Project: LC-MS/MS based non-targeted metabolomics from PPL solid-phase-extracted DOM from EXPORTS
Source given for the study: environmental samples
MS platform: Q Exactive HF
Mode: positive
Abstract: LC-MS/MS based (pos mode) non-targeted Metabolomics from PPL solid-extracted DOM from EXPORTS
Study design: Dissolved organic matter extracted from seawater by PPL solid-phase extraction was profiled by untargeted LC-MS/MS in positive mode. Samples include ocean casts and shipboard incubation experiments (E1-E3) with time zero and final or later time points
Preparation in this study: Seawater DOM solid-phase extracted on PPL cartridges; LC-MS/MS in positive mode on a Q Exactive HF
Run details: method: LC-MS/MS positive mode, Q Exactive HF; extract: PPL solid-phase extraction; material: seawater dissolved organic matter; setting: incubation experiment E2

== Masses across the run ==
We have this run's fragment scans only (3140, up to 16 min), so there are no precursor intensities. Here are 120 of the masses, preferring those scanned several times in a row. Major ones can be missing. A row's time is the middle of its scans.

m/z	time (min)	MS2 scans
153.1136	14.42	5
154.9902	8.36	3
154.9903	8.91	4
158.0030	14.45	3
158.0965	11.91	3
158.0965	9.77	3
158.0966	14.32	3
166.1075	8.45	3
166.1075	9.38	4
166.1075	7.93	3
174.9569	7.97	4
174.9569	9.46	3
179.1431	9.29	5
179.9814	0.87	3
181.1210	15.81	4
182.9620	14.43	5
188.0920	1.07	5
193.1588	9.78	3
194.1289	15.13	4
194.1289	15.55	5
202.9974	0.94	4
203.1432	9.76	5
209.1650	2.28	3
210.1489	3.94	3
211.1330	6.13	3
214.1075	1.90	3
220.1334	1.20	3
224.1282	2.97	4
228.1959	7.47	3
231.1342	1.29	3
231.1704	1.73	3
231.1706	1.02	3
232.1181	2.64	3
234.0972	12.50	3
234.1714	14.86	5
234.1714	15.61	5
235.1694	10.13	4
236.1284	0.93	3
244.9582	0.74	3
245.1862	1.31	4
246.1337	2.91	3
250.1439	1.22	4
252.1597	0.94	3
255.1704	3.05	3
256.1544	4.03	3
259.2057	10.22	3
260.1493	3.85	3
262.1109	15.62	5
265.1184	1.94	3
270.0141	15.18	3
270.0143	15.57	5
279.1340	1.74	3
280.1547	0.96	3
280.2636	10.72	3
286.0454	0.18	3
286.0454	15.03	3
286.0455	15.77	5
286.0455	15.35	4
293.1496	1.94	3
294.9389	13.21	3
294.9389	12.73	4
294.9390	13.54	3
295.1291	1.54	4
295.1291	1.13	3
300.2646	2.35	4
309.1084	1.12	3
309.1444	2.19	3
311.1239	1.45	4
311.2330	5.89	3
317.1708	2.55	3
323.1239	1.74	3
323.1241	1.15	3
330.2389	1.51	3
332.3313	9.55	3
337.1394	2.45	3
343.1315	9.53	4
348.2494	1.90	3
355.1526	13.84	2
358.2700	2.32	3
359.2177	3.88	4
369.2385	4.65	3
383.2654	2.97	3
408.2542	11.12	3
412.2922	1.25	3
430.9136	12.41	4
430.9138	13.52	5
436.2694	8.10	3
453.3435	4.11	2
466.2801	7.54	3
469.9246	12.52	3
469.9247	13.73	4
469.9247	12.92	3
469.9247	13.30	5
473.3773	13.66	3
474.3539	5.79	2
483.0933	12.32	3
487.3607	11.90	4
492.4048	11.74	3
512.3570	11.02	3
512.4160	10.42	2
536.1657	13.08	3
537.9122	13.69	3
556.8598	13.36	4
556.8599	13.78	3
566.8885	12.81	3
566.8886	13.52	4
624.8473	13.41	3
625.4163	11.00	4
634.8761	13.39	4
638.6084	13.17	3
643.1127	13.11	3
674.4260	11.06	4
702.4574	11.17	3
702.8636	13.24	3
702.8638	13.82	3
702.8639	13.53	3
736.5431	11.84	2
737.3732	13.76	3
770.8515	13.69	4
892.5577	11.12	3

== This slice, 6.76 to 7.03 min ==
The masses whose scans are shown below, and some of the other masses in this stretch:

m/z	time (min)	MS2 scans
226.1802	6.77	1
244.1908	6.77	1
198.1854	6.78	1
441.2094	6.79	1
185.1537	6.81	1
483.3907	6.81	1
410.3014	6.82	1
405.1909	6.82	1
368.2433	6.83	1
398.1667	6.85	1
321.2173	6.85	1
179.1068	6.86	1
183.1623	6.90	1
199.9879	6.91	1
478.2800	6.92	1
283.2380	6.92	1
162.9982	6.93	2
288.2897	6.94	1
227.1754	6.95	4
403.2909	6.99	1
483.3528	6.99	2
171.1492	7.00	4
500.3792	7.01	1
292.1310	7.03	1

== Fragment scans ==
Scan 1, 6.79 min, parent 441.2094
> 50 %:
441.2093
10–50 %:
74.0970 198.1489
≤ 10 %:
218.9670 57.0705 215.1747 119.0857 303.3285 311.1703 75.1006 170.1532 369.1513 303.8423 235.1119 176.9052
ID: The ion is C20H34NaO9+. This ion alone may not settle the call.

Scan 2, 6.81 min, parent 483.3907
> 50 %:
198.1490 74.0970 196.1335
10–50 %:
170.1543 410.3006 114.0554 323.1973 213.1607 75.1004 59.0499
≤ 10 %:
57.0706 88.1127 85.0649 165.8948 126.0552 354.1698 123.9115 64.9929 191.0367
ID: Formula candidates: C26H51N4O4+, score 0.53. The first would be C26H50N4O4 as [M+H]+. If C26H51N4O4+: assigned product ions: 213.1607 C11H21N2O2+, 198.1490 C11H20NO2+, 196.1335 C11H18NO2+, 170.1543 C10H20NO+, 126.0552 C6H8NO2+, 114.0554 C5H8NO2+, 88.1127 C5H14N+, 85.0649 C5H9O+, 74.0970 C4H12N+, 59.0499 C3H7O+, 57.0706 C4H9+. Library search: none.

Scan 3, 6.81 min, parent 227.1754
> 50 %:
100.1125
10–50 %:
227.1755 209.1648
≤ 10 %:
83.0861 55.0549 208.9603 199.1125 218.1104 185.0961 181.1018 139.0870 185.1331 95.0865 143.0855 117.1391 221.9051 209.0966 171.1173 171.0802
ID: Tentatively 1,8-diazacyclotetradecane-2,7-dione, O=C1CCCCC(=O)NCCCCCCN1 (C12H22N2O2, [M+H]+). Estimated probability 0.63.
Assigned peaks: 55.0549: C4H7+; 83.0861: C6H11+; 100.1125: C6H14N+; 209.1648: C12H21N2O+; 227.1755: precursor
Ranked candidates for C12H22N2O2 [M+H]+: 1,8-diazacyclotetradecane-2,7-dione, O=C1CCCCC(=O)NCCCCCCN1: 0.63; other: 0.37

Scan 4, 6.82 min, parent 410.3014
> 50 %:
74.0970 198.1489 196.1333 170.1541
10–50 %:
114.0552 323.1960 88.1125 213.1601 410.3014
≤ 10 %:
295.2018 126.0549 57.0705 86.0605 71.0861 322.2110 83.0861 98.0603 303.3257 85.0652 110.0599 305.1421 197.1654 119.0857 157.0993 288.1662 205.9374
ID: Ion formula probably C22H40N3O4+. Estimated probability 0.78.
Assigned peaks: 57.0705: C4H9+; 71.0861: C5H11+; 74.0970: C4H12N+; 86.0605: C4H8NO+; 88.1125: C5H14N+; 114.0552: C5H8NO2+; 126.0549: C6H8NO2+; 170.1541: C10H20NO+; 196.1333: C11H18NO2+; 198.1489: C11H20NO2+; 213.1601: C11H21N2O2+; 295.2018: C16H27N2O3+; 410.3014: precursor

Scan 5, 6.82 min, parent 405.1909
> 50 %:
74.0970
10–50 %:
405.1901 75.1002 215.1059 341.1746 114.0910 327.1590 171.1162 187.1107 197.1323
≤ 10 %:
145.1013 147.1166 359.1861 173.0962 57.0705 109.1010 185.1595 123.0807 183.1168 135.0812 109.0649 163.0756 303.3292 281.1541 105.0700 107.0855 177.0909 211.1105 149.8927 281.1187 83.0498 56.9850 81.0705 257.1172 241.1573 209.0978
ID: Ion formula probably C22H29O7+. Some main peaks are unassigned, so the spectrum may be mixed.

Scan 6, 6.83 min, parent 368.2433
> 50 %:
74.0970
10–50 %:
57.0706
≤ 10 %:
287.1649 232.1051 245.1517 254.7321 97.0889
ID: The ion is C20H34NO5+. Estimated probability 0.98.
Assigned peaks: 57.0706: C4H9+; 74.0970: C4H12N+; 287.1649: C18H23O3+

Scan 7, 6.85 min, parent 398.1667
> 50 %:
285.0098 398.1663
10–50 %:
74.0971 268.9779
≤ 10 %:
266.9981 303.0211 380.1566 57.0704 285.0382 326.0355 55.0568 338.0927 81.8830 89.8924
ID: Reads as siloxane background ion. Estimated probability 0.95.

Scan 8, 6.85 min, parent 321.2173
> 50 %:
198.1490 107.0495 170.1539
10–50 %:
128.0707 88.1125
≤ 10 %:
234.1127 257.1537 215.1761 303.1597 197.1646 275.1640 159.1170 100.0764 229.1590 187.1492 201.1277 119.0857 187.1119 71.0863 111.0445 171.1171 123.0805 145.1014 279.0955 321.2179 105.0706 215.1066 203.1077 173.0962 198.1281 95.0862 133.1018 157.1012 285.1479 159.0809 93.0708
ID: Likely formula C18H28N2O3 ([M+H]+, ion C18H29N2O3+). Estimated probability 0.95.
Assigned peaks: 71.0863: C5H11+; 88.1125: C5H14N+; 100.0764: C5H10NO+; 105.0706: C8H9+; 107.0495: C7H7O+; 111.0445: C6H7O2+; 119.0857: C9H11+; 123.0805: C8H11O+; 128.0707: C6H10NO2+; 145.1014: C11H13+; 159.1170: C12H15+; 170.1539: C10H20NO+; 171.1171: C13H15+; 173.0962: C12H13O+; 187.1119: C13H15O+; 187.1492: C14H19+; 197.1646: C11H21N2O+; 198.1490: C11H20NO2+; 201.1277: C14H17O+; 203.1077: C13H15O2+; 215.1761: C11H23N2O2+; 229.1590: C16H21O+; 234.1127: C13H16NO3+; 257.1537: C17H21O2+; 321.2179: precursor

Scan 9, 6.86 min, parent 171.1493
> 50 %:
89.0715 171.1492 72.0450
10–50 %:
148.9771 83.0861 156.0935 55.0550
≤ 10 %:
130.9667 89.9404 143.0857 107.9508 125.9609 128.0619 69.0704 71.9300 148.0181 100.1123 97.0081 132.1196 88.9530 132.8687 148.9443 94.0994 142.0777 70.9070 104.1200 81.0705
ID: Tentatively 3-Cyclohexyl-1,1-dimethylurea, CN(C)C(=O)NC1CCCCC1 (C9H18N2O, [M+H]+). Estimated probability 0.55.
Assigned peaks: 55.0550: C4H7+; 72.0450: C3H6NO+; 83.0861: C6H11+; 89.0715: C3H9N2O+; 171.1492: precursor
Ranked candidates for C9H18N2O [M+H]+: 3-Cyclohexyl-1,1-dimethylurea, CN(C)C(=O)NC1CCCCC1: 0.55; other: 0.45

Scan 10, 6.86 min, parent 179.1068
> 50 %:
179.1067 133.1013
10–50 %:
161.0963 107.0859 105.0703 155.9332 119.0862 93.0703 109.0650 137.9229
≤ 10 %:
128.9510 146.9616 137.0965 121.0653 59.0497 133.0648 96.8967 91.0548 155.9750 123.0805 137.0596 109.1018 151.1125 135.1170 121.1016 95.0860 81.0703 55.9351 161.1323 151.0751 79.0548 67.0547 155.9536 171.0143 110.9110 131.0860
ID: Likely formula C11H14O2 ([M+H]+, ion C11H15O2+). Estimated probability 0.77.
Assigned peaks: 59.0497: C3H7O+; 67.0547: C5H7+; 79.0548: C6H7+; 81.0703: C6H9+; 91.0548: C7H7+; 93.0703: C7H9+; 95.0860: C7H11+; 105.0703: C8H9+; 107.0859: C8H11+; 109.0650: C7H9O+; 109.1018: C8H13+; 119.0862: C9H11+; 121.0653: C8H9O+; 121.1016: C9H13+; 123.0805: C8H11O+; 131.0860: C10H11+; 133.0648: C9H9O+; 133.1013: C10H13+; 135.1170: C10H15+; 137.0596: C8H9O2+; 137.0965: C9H13O+; 151.0751: C9H11O2+; 151.1125: C10H15O+; 161.0963: C11H13O+; 179.1067: precursor

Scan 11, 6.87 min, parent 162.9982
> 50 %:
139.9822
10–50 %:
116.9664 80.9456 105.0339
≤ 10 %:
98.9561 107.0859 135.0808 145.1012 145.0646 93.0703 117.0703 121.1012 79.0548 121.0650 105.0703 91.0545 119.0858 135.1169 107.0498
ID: Reads as inorganic or metal-containing ion. A better scan would help confirm this. Estimated probability 0.78.

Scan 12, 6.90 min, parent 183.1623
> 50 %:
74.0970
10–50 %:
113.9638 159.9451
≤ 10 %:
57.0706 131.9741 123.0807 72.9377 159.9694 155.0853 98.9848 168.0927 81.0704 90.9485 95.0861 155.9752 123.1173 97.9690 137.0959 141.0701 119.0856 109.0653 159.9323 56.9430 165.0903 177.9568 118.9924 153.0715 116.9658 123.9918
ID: Low-mass fragments fit 74.0970 C4H12N+. Formula: undetermined. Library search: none.

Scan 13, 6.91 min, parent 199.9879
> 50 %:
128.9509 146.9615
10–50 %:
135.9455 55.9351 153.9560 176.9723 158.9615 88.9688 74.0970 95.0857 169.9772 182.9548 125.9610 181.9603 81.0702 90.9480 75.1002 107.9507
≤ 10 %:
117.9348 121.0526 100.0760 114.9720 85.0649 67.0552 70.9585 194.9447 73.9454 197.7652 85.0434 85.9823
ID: Reads as inorganic or metal-containing ion. Estimated probability 0.80.

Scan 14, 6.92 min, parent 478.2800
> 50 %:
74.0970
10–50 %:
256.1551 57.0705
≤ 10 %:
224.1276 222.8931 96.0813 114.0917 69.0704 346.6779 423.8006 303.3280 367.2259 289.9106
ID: Ion formula probably C26H40NO7+. A better scan would help confirm this. Estimated probability 0.82.
Assigned peaks: 57.0705: C4H9+; 74.0970: C4H12N+; 256.1551: C13H22NO4+

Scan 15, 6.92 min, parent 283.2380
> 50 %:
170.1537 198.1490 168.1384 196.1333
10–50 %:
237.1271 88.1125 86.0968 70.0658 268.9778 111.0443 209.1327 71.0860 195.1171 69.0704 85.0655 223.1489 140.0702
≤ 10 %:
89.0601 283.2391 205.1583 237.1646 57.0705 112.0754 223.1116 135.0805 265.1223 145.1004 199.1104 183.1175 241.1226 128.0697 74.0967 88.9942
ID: Likely formula C16H30N2O2 ([M+H]+, ion C16H31N2O2+). Estimated probability 0.89.
Assigned peaks: 57.0705: C4H9+; 69.0704: C5H9+; 70.0658: C4H8N+; 71.0860: C5H11+; 74.0967: C4H12N+; 85.0655: C5H9O+; 86.0968: C5H12N+; 88.1125: C5H14N+; 111.0443: C6H7O2+; 112.0754: C6H10NO+; 135.0805: C9H11O+; 140.0702: C7H10NO2+; 168.1384: C10H18NO+; 170.1537: C10H20NO+; 196.1333: C11H18NO2+; 198.1490: C11H20NO2+; 283.2391: precursor

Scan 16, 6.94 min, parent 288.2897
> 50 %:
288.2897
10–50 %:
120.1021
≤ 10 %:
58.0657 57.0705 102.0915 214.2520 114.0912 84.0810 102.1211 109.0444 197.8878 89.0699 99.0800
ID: Likely formula C17H38NO2 ([M]+, ion C17H38NO2+). Estimated probability 0.81.
Assigned peaks: 57.0705: C4H9+; 58.0657: C3H8N+; 84.0810: C5H10N+; 99.0800: C6H11O+; 102.0915: C5H12NO+; 114.0912: C6H12NO+; 120.1021: C5H14NO2+; 288.2897: precursor
Ranked candidates for C17H38NO2 [M]+: dodecyl-bis(2-hydroxyethyl)-methylazanium, CCCCCCCCCCCC[N+](C)(CCO)CCO: 0.50; 2,3-dihydroxypropyl-dodecyl-dimethylazanium, CCCCCCCCCCCC[N+](C)(C)CC(O)CO: 0.06; other: 0.44

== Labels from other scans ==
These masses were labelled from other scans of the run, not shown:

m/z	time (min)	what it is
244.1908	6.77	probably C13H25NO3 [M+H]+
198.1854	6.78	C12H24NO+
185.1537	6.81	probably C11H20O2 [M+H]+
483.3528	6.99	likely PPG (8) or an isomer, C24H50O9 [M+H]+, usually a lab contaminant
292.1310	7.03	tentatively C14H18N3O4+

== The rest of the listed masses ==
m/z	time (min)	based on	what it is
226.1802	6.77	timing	probably [M+H-H2O]+ of the molecule that gives 244.1908 (C13H25NO3)
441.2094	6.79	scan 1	probably C20H34NaO9+
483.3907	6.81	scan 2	unknown
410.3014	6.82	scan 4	tentatively C22H40N3O4+
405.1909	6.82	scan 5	tentatively C22H29O7+ (the spectrum may be mixed)
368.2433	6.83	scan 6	C20H34NO5+
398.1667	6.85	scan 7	probably a siloxane background ion
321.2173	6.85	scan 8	probably C18H28N2O3 [M+H]+
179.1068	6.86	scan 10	probably C11H14O2 [M+H]+
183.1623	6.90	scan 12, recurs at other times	unknown (perhaps background, or a peak's tail)
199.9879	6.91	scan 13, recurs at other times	probably an inorganic or metal-containing ion (perhaps background, or a peak's tail)
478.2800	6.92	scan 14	tentatively C26H40NO7+
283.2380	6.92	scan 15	probably C16H30N2O2 [M+H]+
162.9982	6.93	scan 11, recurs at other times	probably an inorganic or metal-containing ion (perhaps background, or a peak's tail)
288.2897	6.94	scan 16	probably C17H38NO2 [M]+
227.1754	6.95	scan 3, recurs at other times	tentatively 1,8-diazacyclotetradecane-2,7-dione, C12H22N2O2 [M+H]+, usually a lab contaminant (perhaps background, or a peak's tail)
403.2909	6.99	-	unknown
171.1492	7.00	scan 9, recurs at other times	tentatively 3-Cyclohexyl-1,1-dimethylurea, C9H18N2O [M+H]+ (perhaps background, or a peak's tail)
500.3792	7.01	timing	probably [M+NH4]+ of the molecule that gives 483.3528 (likely PPG (8) or an isomer), usually a lab contaminant

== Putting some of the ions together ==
- At 6.77 min, 2 masses probably come from one molecule, C13H25NO3: 244.1908 [M+H]+ and 226.1802 [M+H-H2O]+.
- At 6.99 min, 2 masses probably come from one molecule, likely PPG (8) or an isomer (C24H50O9), usually a lab contaminant: 483.3528 [M+H]+ and 500.3792 [M+NH4]+.